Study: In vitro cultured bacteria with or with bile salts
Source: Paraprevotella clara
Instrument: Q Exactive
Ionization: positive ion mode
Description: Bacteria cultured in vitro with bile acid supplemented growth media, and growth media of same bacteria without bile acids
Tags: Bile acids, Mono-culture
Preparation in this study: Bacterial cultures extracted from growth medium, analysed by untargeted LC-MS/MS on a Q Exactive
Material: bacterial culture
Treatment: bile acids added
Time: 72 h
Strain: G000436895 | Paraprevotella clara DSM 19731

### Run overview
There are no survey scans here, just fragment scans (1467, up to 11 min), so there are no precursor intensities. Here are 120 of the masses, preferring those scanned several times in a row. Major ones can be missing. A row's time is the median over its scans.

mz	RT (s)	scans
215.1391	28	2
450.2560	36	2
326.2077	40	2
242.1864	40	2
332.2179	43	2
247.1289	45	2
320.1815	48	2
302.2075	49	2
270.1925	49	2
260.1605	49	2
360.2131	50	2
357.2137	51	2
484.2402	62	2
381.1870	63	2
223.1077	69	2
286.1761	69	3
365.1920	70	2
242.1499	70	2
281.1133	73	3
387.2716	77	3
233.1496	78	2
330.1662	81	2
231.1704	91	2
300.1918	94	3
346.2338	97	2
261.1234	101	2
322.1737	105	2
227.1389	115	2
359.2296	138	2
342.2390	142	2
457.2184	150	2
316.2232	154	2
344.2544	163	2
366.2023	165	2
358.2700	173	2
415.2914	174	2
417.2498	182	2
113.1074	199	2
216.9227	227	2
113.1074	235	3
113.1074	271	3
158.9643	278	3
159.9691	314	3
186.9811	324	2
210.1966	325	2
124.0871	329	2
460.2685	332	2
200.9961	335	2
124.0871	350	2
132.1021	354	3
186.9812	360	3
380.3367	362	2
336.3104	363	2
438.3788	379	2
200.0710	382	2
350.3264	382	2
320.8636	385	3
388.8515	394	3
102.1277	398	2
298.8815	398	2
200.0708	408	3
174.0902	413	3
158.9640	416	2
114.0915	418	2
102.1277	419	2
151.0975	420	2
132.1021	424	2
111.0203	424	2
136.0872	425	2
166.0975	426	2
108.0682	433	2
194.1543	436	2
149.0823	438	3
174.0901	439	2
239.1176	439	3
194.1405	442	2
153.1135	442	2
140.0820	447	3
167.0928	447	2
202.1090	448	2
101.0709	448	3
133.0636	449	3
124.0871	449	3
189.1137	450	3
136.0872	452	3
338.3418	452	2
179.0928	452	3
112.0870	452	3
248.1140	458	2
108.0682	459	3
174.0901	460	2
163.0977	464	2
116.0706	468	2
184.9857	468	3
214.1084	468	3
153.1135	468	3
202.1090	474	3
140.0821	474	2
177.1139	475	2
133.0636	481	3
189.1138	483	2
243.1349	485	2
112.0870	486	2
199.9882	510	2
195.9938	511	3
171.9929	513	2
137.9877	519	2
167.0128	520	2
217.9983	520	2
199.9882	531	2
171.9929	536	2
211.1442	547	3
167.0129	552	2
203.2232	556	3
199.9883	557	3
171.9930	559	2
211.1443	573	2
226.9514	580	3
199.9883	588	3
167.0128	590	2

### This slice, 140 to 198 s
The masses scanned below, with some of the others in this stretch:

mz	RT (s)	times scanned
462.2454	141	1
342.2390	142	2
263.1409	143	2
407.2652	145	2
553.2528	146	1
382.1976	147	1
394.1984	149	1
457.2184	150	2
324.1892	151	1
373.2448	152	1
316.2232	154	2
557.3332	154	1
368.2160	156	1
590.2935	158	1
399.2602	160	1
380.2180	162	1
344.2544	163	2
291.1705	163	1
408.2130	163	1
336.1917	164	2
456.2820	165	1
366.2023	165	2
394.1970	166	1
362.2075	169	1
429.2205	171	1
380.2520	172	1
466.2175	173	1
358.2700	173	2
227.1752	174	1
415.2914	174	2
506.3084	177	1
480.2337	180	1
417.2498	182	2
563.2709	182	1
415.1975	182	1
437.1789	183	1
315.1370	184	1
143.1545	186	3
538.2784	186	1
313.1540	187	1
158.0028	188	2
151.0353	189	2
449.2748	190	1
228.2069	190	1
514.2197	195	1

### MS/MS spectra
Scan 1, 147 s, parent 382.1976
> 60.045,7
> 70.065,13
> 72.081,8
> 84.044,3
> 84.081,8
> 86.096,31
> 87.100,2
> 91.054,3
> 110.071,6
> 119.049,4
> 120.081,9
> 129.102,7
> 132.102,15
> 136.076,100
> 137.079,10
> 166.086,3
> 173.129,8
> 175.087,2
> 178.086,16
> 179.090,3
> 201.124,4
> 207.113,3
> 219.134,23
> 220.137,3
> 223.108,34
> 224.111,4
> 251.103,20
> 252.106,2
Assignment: Likely formula C18H27N3O6 ([M+H]+, ion C18H28N3O6+). Estimated probability 1.00.
Candidates for C18H27N3O6 [M+H]+, with the chance of each:
  0.21 Tyr-Ser-Ile, CCC(C)C(NC(=O)C(CO)NC(=O)C(N)Cc1ccc(O)cc1)C(=O)O
  0.16 Tyr-Ser-Leu, CC(C)CC(NC(=O)C(CO)NC(=O)C(N)Cc1ccc(O)cc1)C(=O)O
  0.63 other
Peak assignments:
  m/z 60.045 C2H6NO+
  m/z 70.065 C4H8N+
  m/z 72.081 C4H10N+
  m/z 84.081 C5H10N+
  m/z 86.096 C5H12N+
  m/z 110.071 C5H8N3+
  m/z 119.049 C8H7O+
  m/z 120.081 C8H10N+
  m/z 129.102 C6H13N2O+
  m/z 132.102 C6H14NO2+
  m/z 136.076 C8H10NO+
  m/z 173.129 C8H17N2O2+
  m/z 178.086 C10H12NO2+
  m/z 219.134 C9H19N2O4+
  m/z 223.108 C11H15N2O3+
  m/z 251.103 C12H15N2O4+

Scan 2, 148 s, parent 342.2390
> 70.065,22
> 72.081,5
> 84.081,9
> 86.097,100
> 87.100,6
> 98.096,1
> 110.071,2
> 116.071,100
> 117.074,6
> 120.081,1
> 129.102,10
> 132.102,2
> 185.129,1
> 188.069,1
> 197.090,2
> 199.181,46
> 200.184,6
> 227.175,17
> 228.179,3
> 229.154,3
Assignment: Tentatively Ile-Ile-Pro, CCC(C)C(N)C(=O)NC(C(=O)N1CCCC1C(=O)O)C(C)CC or a related isomer (C17H31N3O4, [M+H]+). Estimated probability 0.52.
Candidates for C17H31N3O4 [M+H]+, with the chance of each:
  0.25 Ile-Ile-Pro, CCC(C)C(N)C(=O)NC(C(=O)N1CCCC1C(=O)O)C(C)CC
  0.08 Ile-Leu-Pro, CCC(C)C(N)C(=O)NC(CC(C)C)C(=O)N1CCCC1C(=O)O
  0.05 Leu-Ile-Pro, CCC(C)C(NC(=O)C(N)CC(C)C)C(=O)N1CCCC1C(=O)O
  0.05 Leu-Leu-Pro, CC(C)CC(N)C(=O)NC(CC(C)C)C(=O)N1CCCC1C(=O)O
  0.57 other
Peak assignments:
  m/z 70.065 C4H8N+
  m/z 72.081 C4H10N+
  m/z 84.081 C5H10N+
  m/z 86.097 C5H12N+
  m/z 116.071 C5H10NO2+
  m/z 129.102 C6H13N2O+
  m/z 199.181 C11H23N2O+
  m/z 227.175 C12H23N2O2+

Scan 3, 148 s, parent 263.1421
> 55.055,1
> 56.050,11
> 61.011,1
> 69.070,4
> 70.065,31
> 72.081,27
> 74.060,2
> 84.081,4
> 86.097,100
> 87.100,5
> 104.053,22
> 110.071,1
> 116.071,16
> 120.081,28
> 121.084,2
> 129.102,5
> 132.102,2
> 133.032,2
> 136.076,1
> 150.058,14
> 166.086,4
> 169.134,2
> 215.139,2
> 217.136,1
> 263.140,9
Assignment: Likely formula C11H22N2O3S ([M+H]+, ion C11H23N2O3S+). Estimated probability 0.93. Likely class: Carboxylic acids and derivatives.
Candidates for C11H22N2O3S [M+H]+, with the chance of each:
  0.17 Leu-met, CSCCC(NC(=O)C(N)CC(C)C)C(=O)O
  0.07 H-Ile-Met-OH, CCC(C)C(N)C(=O)NC(CCSC)C(=O)O
  0.76 other
Peak assignments:
  m/z 56.050 C3H6N+
  m/z 70.065 C4H8N+
  m/z 72.081 C4H10N+
  m/z 86.097 C5H12N+
  m/z 104.053 C4H10NS+
  m/z 116.071 C5H10NO2+
  m/z 120.081 C8H10N+
  m/z 129.102 C6H13N2O+
  m/z 150.058 C5H12NO2S+
  m/z 166.086 C9H12NO2+
  m/z 263.140 precursor

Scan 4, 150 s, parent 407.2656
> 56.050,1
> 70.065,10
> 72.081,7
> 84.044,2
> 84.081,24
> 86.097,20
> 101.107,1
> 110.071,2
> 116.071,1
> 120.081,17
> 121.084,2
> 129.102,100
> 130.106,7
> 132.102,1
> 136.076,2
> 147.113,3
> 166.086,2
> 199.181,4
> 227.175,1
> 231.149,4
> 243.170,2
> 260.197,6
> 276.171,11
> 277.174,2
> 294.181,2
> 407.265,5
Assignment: Likely formula C21H34N4O4 ([M+H]+, ion C21H35N4O4+). Estimated probability 0.97.
Candidates for C21H34N4O4 [M+H]+, with the chance of each:
  0.17 Lys-Leu-Phe, CC(C)CC(NC(=O)C(N)CCCCN)C(=O)NC(Cc1ccccc1)C(=O)O
  0.12 Lys-Ile-Phe, CCC(C)C(NC(=O)C(N)CCCCN)C(=O)NC(Cc1ccccc1)C(=O)O
  0.05 Leu-Lys-Phe, CC(C)CC(N)C(=O)NC(CCCCN)C(=O)NC(Cc1ccccc1)C(=O)O
  0.66 other
Peak assignments:
  m/z 70.065 C4H8N+
  m/z 72.081 C4H10N+
  m/z 84.081 C5H10N+
  m/z 86.097 C5H12N+
  m/z 120.081 C8H10N+
  m/z 129.102 C6H13N2O+
  m/z 231.149 C14H19N2O+
  m/z 260.197 C12H26N3O3+
  m/z 276.171 C15H22N3O2+
  m/z 407.265 precursor

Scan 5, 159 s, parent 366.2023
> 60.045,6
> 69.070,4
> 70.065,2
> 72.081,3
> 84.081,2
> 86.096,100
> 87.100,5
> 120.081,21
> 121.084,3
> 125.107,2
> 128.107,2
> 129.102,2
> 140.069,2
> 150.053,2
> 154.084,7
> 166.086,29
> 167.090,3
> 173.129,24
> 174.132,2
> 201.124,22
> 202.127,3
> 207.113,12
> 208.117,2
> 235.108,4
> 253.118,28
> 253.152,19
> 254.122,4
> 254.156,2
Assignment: Tentatively Ile-Ser-Phe, CCC(C)C(N)C(=O)NC(CO)C(=O)NC(Cc1ccccc1)C(=O)O or a related isomer (C18H27N3O5, [M+H]+). Estimated probability 0.51. Likely class: Polypeptides.
Peak assignments:
  m/z 60.045 C2H6NO+
  m/z 69.070 C5H9+
  m/z 86.096 C5H12N+
  m/z 120.081 C8H10N+
  m/z 166.086 C9H12NO2+
  m/z 173.129 C8H17N2O2+
  m/z 201.124 C9H17N2O3+
  m/z 207.113 C11H15N2O2+
  m/z 253.118 C12H17N2O4+

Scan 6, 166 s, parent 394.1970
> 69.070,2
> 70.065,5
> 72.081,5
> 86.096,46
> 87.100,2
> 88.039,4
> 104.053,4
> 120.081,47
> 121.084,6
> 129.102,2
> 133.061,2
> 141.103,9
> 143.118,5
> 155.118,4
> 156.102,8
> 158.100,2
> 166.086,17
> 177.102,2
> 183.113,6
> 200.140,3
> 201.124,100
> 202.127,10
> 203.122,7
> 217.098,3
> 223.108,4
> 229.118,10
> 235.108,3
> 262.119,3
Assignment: Tentatively Asp-Ile-Phe, CCC(C)C(NC(=O)C(N)CC(=O)O)C(=O)NC(Cc1ccccc1)C(=O)O or a related isomer (C19H27N3O6, [M+H]+). Estimated probability 0.50. Likely class: Polypeptides.
Peak assignments:
  m/z 70.065 C4H8N+
  m/z 72.081 C4H10N+
  m/z 86.096 C5H12N+
  m/z 88.039 C3H6NO2+
  m/z 120.081 C8H10N+
  m/z 141.103 C7H13N2O+
  m/z 143.118 C7H15N2O+
  m/z 156.102 C8H14NO2+
  m/z 166.086 C9H12NO2+
  m/z 183.113 C9H15N2O2+
  m/z 201.124 C9H17N2O3+
  m/z 223.108 C11H15N2O3+
  m/z 229.118 C10H17N2O4+

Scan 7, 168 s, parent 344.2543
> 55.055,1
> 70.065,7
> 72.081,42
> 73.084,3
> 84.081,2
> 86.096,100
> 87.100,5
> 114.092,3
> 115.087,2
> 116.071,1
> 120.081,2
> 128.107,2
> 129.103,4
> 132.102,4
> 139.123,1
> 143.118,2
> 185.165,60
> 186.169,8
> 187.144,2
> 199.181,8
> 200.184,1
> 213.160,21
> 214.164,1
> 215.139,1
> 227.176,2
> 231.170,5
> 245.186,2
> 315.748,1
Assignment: Likely formula C17H33N3O4 ([M+H]+, ion C17H34N3O4+). Estimated probability 0.99.
Candidates for C17H33N3O4 [M+H]+, with the chance of each:
  0.06 Val-Ile-Ile, CCC(C)C(NC(=O)C(NC(=O)C(N)C(C)C)C(C)CC)C(=O)O
  0.04 Val-Ile-Leu, CCC(C)C(NC(=O)C(N)C(C)C)C(=O)NC(CC(C)C)C(=O)O
  0.03 Val-Leu-Ile, CCC(C)C(NC(=O)C(CC(C)C)NC(=O)C(N)C(C)C)C(=O)O
  0.87 other
Peak assignments:
  m/z 70.065 C4H8N+
  m/z 72.081 C4H10N+
  m/z 86.096 C5H12N+
  m/z 132.102 C6H14NO2+
  m/z 185.165 C10H21N2O+
  m/z 199.181 C11H23N2O+
  m/z 213.160 C11H21N2O2+
  m/z 231.170 C11H23N2O3+

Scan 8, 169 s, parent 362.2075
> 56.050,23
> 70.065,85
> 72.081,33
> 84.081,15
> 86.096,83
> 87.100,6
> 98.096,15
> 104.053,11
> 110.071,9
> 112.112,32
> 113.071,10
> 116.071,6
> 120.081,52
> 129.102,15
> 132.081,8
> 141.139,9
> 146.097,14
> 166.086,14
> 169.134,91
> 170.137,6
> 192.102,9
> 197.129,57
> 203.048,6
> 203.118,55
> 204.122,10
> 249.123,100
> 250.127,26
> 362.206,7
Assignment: Ion formula probably C19H28N3O4+. This scan alone may not settle the call. Estimated probability 0.73.
Peak assignments:
  m/z 56.050 C3H6N+
  m/z 70.065 C4H8N+
  m/z 72.081 C4H10N+
  m/z 84.081 C5H10N+
  m/z 86.096 C5H12N+
  m/z 98.096 C6H12N+
  m/z 110.071 C5H8N3+
  m/z 112.112 C7H14N+
  m/z 113.071 C5H9N2O+
  m/z 116.071 C5H10NO2+
  m/z 120.081 C8H10N+
  m/z 129.102 C6H13N2O+
  m/z 132.081 C9H10N+
  m/z 141.139 C8H17N2+
  m/z 146.097 C10H12N+
  m/z 166.086 C9H12NO2+
  m/z 169.134 C9H17N2O+
  m/z 192.102 C11H14NO2+
  m/z 197.129 C10H17N2O2+
  m/z 203.118 C12H15N2O+
  m/z 249.123 C13H17N2O3+
  m/z 362.206 precursor

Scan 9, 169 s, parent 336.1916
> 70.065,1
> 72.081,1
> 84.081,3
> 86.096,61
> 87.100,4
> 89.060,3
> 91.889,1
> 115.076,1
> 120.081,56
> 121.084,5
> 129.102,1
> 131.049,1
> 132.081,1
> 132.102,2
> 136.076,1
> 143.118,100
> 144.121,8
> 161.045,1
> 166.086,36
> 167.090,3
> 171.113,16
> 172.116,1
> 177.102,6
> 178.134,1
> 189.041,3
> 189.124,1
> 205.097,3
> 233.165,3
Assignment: Tentatively Gly-Leu-Phe, CC(C)CC(NC(=O)CN)C(=O)NC(Cc1ccccc1)C(=O)O or a related isomer (C17H25N3O4, [M+H]+). Estimated probability 0.52.
Candidates for C17H25N3O4 [M+H]+, with the chance of each:
  0.29 Gly-Leu-Phe, CC(C)CC(NC(=O)CN)C(=O)NC(Cc1ccccc1)C(=O)O
  0.05 Gly-Phe-Leu, CC(C)CC(NC(=O)C(Cc1ccccc1)NC(=O)CN)C(=O)O
  0.05 Gly-Phe-Ile, CCC(C)C(NC(=O)C(Cc1ccccc1)NC(=O)CN)C(=O)O
  0.05 Gly-Ile-Phe, CCC(C)C(NC(=O)CN)C(=O)NC(Cc1ccccc1)C(=O)O
  0.56 other
Peak assignments:
  m/z 86.096 C5H12N+
  m/z 120.081 C8H10N+
  m/z 143.118 C7H15N2O+
  m/z 166.086 C9H12NO2+
  m/z 171.113 C8H15N2O2+
  m/z 177.102 C10H13N2O+

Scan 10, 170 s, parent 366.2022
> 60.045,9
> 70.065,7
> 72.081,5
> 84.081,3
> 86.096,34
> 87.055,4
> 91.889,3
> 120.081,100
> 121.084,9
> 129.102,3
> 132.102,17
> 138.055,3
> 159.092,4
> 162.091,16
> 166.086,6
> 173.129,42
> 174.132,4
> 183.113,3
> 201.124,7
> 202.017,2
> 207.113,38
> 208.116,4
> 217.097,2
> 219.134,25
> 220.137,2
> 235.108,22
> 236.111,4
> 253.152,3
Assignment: Tentatively Leu-Ser-Phe, CC(C)CC(N)C(=O)NC(CO)C(=O)NC(Cc1ccccc1)C(=O)O or a related isomer (C18H27N3O5, [M+H]+). Estimated probability 0.52.
Peak assignments:
  m/z 60.045 C2H6NO+
  m/z 70.065 C4H8N+
  m/z 72.081 C4H10N+
  m/z 86.096 C5H12N+
  m/z 120.081 C8H10N+
  m/z 132.102 C6H14NO2+
  m/z 162.091 C10H12NO+
  m/z 166.086 C9H12NO2+
  m/z 173.129 C8H17N2O2+
  m/z 201.124 C9H17N2O3+
  m/z 207.113 C11H15N2O2+
  m/z 219.134 C9H19N2O4+
  m/z 235.108 C12H15N2O3+

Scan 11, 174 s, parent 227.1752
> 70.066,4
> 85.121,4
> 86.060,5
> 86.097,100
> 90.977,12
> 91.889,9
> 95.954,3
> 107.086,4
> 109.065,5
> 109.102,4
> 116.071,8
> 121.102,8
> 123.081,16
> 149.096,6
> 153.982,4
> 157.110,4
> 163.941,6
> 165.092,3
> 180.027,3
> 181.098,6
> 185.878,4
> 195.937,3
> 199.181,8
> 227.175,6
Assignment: Ion formula probably C12H23N2O2+. Estimated probability 0.80.
Candidates, with the chance of each:
  0.13 Cyclo(L-leucyl-leucyl), CC(C)CC1NC(=O)C(CC(C)C)NC1=O as [M+H]+
  0.11 Leucylleucine, CC(C)CC(N)C(=O)NC(CC(C)C)C(=O)O as [M+H-H2O]+
  0.76 other
Peak assignments:
  m/z 70.066 C4H8N+
  m/z 86.060 C4H8NO+
  m/z 86.097 C5H12N+
  m/z 109.065 C7H9O+
  m/z 109.102 C8H13+
  m/z 116.071 C5H10NO2+
  m/z 121.102 C9H13+
  m/z 123.081 C8H11O+
  m/z 149.096 C10H13O+
  m/z 199.181 C11H23N2O+ (CO lost)
  m/z 227.175 precursor

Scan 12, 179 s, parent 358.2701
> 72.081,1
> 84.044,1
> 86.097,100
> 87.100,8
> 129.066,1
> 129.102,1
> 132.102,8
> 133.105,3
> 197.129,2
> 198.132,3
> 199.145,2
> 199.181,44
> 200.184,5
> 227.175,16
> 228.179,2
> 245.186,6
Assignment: Likely formula C18H35N3O4 ([M+H]+, ion C18H36N3O4+). Estimated probability 0.98.
Candidates for C18H35N3O4 [M+H]+, with the chance of each:
  0.15 Leu-leu-leu, CC(C)CC(N)C(=O)NC(CC(C)C)C(=O)NC(CC(C)C)C(=O)O
  0.04 Ile-Ile-Ile, CCC(C)C(N)C(=O)NC(C(=O)NC(C(=O)O)C(C)CC)C(C)CC
  0.81 other
Peak assignments:
  m/z 86.097 C5H12N+
  m/z 132.102 C6H14NO2+
  m/z 199.181 C11H23N2O+
  m/z 227.175 C12H23N2O2+
  m/z 245.186 C12H25N2O3+

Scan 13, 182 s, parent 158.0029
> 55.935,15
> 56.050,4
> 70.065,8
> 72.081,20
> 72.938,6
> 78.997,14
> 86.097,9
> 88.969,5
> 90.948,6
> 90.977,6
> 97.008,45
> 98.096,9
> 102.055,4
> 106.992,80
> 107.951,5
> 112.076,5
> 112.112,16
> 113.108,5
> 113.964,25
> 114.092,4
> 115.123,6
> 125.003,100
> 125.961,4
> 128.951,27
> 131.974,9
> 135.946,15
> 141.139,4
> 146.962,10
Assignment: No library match. No confident formula.

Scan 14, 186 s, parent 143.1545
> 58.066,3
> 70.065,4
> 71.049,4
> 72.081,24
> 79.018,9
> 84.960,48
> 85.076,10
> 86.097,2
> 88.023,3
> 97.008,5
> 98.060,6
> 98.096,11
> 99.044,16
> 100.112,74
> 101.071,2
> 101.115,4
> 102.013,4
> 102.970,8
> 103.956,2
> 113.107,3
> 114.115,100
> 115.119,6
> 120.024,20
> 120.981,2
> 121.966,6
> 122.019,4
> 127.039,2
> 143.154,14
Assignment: Likely formula C8H18N2 ([M+H]+, ion C8H19N2+). Estimated probability 0.84.
Peak assignments:
  m/z 72.081 C4H10N+ (C4H9N lost)
  m/z 85.076 C4H9N2+ (C4H10 lost)
  m/z 98.096 C6H12N+ (C2H7N lost)
  m/z 100.112 C6H14N+ (C2H5N lost)
  m/z 143.154 precursor

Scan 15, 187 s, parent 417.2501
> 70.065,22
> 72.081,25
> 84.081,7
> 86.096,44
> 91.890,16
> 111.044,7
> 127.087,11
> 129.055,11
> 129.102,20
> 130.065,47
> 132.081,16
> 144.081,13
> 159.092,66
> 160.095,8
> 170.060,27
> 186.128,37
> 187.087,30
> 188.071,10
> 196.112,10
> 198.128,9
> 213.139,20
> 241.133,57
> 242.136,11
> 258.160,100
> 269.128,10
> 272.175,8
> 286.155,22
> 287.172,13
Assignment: Tentatively CCC(C)C(NC(=O)C(NC(=O)C(N)Cc1c[nH]c2ccccc12)C(C)C)C(=O)O or a related isomer (C22H32N4O4, [M+H]+). Estimated probability 0.52.
Candidates for C22H32N4O4 [M+H]+, with the chance of each:
  0.37 CCC(C)C(NC(=O)C(NC(=O)C(N)Cc1c[nH]c2ccccc12)C(C)C)C(=O)O
  0.17 CC(C)CC(NC(=O)C(NC(=O)C(N)Cc1c[nH]c2ccccc12)C(C)C)C(=O)O
  0.46 other
Peak assignments:
  m/z 70.065 C4H8N+
  m/z 72.081 C4H10N+
  m/z 84.081 C5H10N+
  m/z 86.096 C5H12N+
  m/z 111.044 C6H7O2+
  m/z 127.087 C6H11N2O+
  m/z 129.055 C6H9O3+
  m/z 129.102 C6H13N2O+
  m/z 130.065 C9H8N+
  m/z 132.081 C9H10N+
  m/z 144.081 C10H10N+
  m/z 159.092 C10H11N2+
  m/z 170.060 C11H8NO+
  m/z 186.128 C13H16N+
  m/z 187.087 C11H11N2O+
  m/z 188.071 C11H10NO2+
  m/z 196.112 C14H14N+
  m/z 198.128 C14H16N+
  m/z 213.139 C14H17N2+
  m/z 241.133 C15H17N2O+
  m/z 258.160 C15H20N3O+
  m/z 269.128 C16H17N2O2+
  m/z 272.175 C16H22N3O+
  m/z 286.155 C16H20N3O2+
  m/z 287.172 C12H23N4O4+

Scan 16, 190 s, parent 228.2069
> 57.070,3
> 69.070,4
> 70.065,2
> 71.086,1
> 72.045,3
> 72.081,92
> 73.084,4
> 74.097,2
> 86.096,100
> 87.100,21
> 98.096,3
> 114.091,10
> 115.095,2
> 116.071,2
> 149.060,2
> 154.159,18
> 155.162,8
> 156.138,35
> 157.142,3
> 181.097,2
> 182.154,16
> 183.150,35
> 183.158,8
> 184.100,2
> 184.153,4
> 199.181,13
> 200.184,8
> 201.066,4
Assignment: Ion formula C12H26N3O+; adduct and structure open. This scan alone may not settle the call. Estimated probability 0.94.
Peak assignments:
  m/z 72.081 C4H10N+
  m/z 86.096 C5H12N+
  m/z 114.091 C6H12NO+
  m/z 154.159 C10H20N+ (C2H6N2O lost)
  m/z 156.138 C9H18NO+ (C3H8N2 lost)
  m/z 182.154 C11H20NO+ (CH6N2 lost)
  m/z 183.150 C10H19N2O+ (C2H7N lost)
  m/z 199.181 C11H23N2O+ (CH3N lost)

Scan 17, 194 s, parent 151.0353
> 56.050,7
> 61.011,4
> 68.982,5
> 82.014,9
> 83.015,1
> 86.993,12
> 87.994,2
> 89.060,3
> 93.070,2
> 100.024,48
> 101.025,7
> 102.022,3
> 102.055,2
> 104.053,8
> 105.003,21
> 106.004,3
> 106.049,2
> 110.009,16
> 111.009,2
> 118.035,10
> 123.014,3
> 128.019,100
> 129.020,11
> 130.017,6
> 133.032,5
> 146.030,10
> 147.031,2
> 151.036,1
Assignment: Reads as magnesium adduct ion (MgC5H7N2O2+). Estimated probability 0.79.

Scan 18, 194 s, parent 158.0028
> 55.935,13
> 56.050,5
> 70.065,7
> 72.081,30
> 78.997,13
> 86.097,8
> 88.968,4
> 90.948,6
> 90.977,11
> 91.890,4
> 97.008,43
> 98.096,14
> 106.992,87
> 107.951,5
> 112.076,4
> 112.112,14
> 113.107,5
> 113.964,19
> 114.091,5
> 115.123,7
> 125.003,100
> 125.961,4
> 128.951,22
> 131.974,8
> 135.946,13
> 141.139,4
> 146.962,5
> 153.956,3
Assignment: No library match. No confident formula.

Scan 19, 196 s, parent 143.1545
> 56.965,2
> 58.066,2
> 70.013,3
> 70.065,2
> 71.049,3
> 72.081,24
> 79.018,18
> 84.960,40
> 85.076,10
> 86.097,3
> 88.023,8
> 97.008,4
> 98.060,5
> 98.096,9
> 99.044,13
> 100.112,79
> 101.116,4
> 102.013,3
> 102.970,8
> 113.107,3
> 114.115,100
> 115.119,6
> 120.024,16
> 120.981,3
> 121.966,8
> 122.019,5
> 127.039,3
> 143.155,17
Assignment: Likely formula C8H18N2 ([M+H]+, ion C8H19N2+). Estimated probability 0.84.
Peak assignments:
  m/z 72.081 C4H10N+ (C4H9N lost)
  m/z 85.076 C4H9N2+ (C4H10 lost)
  m/z 98.096 C6H12N+ (C2H7N lost)
  m/z 100.112 C6H14N+ (C2H5N lost)
  m/z 143.155 precursor

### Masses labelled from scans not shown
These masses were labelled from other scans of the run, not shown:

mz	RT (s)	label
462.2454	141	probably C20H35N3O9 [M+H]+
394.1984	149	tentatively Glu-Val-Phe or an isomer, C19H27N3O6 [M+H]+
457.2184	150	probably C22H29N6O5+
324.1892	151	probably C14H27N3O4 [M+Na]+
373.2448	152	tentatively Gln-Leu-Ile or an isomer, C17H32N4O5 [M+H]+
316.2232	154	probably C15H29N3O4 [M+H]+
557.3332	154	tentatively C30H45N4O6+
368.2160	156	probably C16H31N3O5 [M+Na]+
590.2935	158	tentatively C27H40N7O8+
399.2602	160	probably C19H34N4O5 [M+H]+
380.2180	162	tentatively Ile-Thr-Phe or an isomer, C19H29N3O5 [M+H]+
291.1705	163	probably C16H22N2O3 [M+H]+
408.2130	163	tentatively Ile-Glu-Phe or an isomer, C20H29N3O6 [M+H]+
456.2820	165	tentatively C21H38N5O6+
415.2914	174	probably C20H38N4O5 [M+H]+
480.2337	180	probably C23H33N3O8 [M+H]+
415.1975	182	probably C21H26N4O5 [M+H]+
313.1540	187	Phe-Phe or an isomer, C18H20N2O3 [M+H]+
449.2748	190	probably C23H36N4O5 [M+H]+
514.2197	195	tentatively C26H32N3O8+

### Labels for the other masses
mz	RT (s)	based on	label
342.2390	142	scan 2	tentatively Ile-Ile-Pro or an isomer, C17H31N3O4 [M+H]+
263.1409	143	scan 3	probably C11H22N2O3S [M+H]+
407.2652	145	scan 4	probably C21H34N4O4 [M+H]+
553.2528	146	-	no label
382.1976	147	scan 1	probably C18H27N3O6 [M+H]+
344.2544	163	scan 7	probably C17H33N3O4 [M+H]+
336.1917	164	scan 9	tentatively Gly-Leu-Phe or an isomer, C17H25N3O4 [M+H]+
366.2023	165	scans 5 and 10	tentatively Ile-Ser-Phe or an isomer, C18H27N3O5 [M+H]+
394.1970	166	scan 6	tentatively Asp-Ile-Phe or an isomer, C19H27N3O6 [M+H]+
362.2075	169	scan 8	tentatively C19H28N3O4+
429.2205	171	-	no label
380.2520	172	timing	probably [M+Na]+ of the molecule that gives 358.2700 (C18H35N3O4)
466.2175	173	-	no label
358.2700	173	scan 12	probably C18H35N3O4 [M+H]+
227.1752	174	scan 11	tentatively C12H23N2O2+
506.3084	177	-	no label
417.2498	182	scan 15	tentatively CCC(C)C(NC(=O)C(NC(=O)C(N)Cc1c[nH]c2ccccc12)C(C)C)C(=O)O or an isomer, C22H32N4O4 [M+H]+
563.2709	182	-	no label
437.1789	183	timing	probably [M+Na]+ of the molecule that gives 415.1975 (C21H26N4O5)
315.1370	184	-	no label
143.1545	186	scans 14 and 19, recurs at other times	probably C8H18N2 [M+H]+ (perhaps background, or a peak's tail)
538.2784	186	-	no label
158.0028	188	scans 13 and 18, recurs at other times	no label (perhaps background, or a peak's tail)
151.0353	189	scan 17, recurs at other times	probably a magnesium adduct ion (perhaps background, or a peak's tail)
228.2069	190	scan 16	probably C12H26N3O+

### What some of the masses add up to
- At 173 s, 2 masses probably come from one molecule, C18H35N3O4: 358.2700 [M+H]+ and 380.2520 [M+Na]+.
- At 182 s, 2 masses probably come from one molecule, C21H26N4O5: 415.1975 [M+H]+ and 437.1789 [M+Na]+.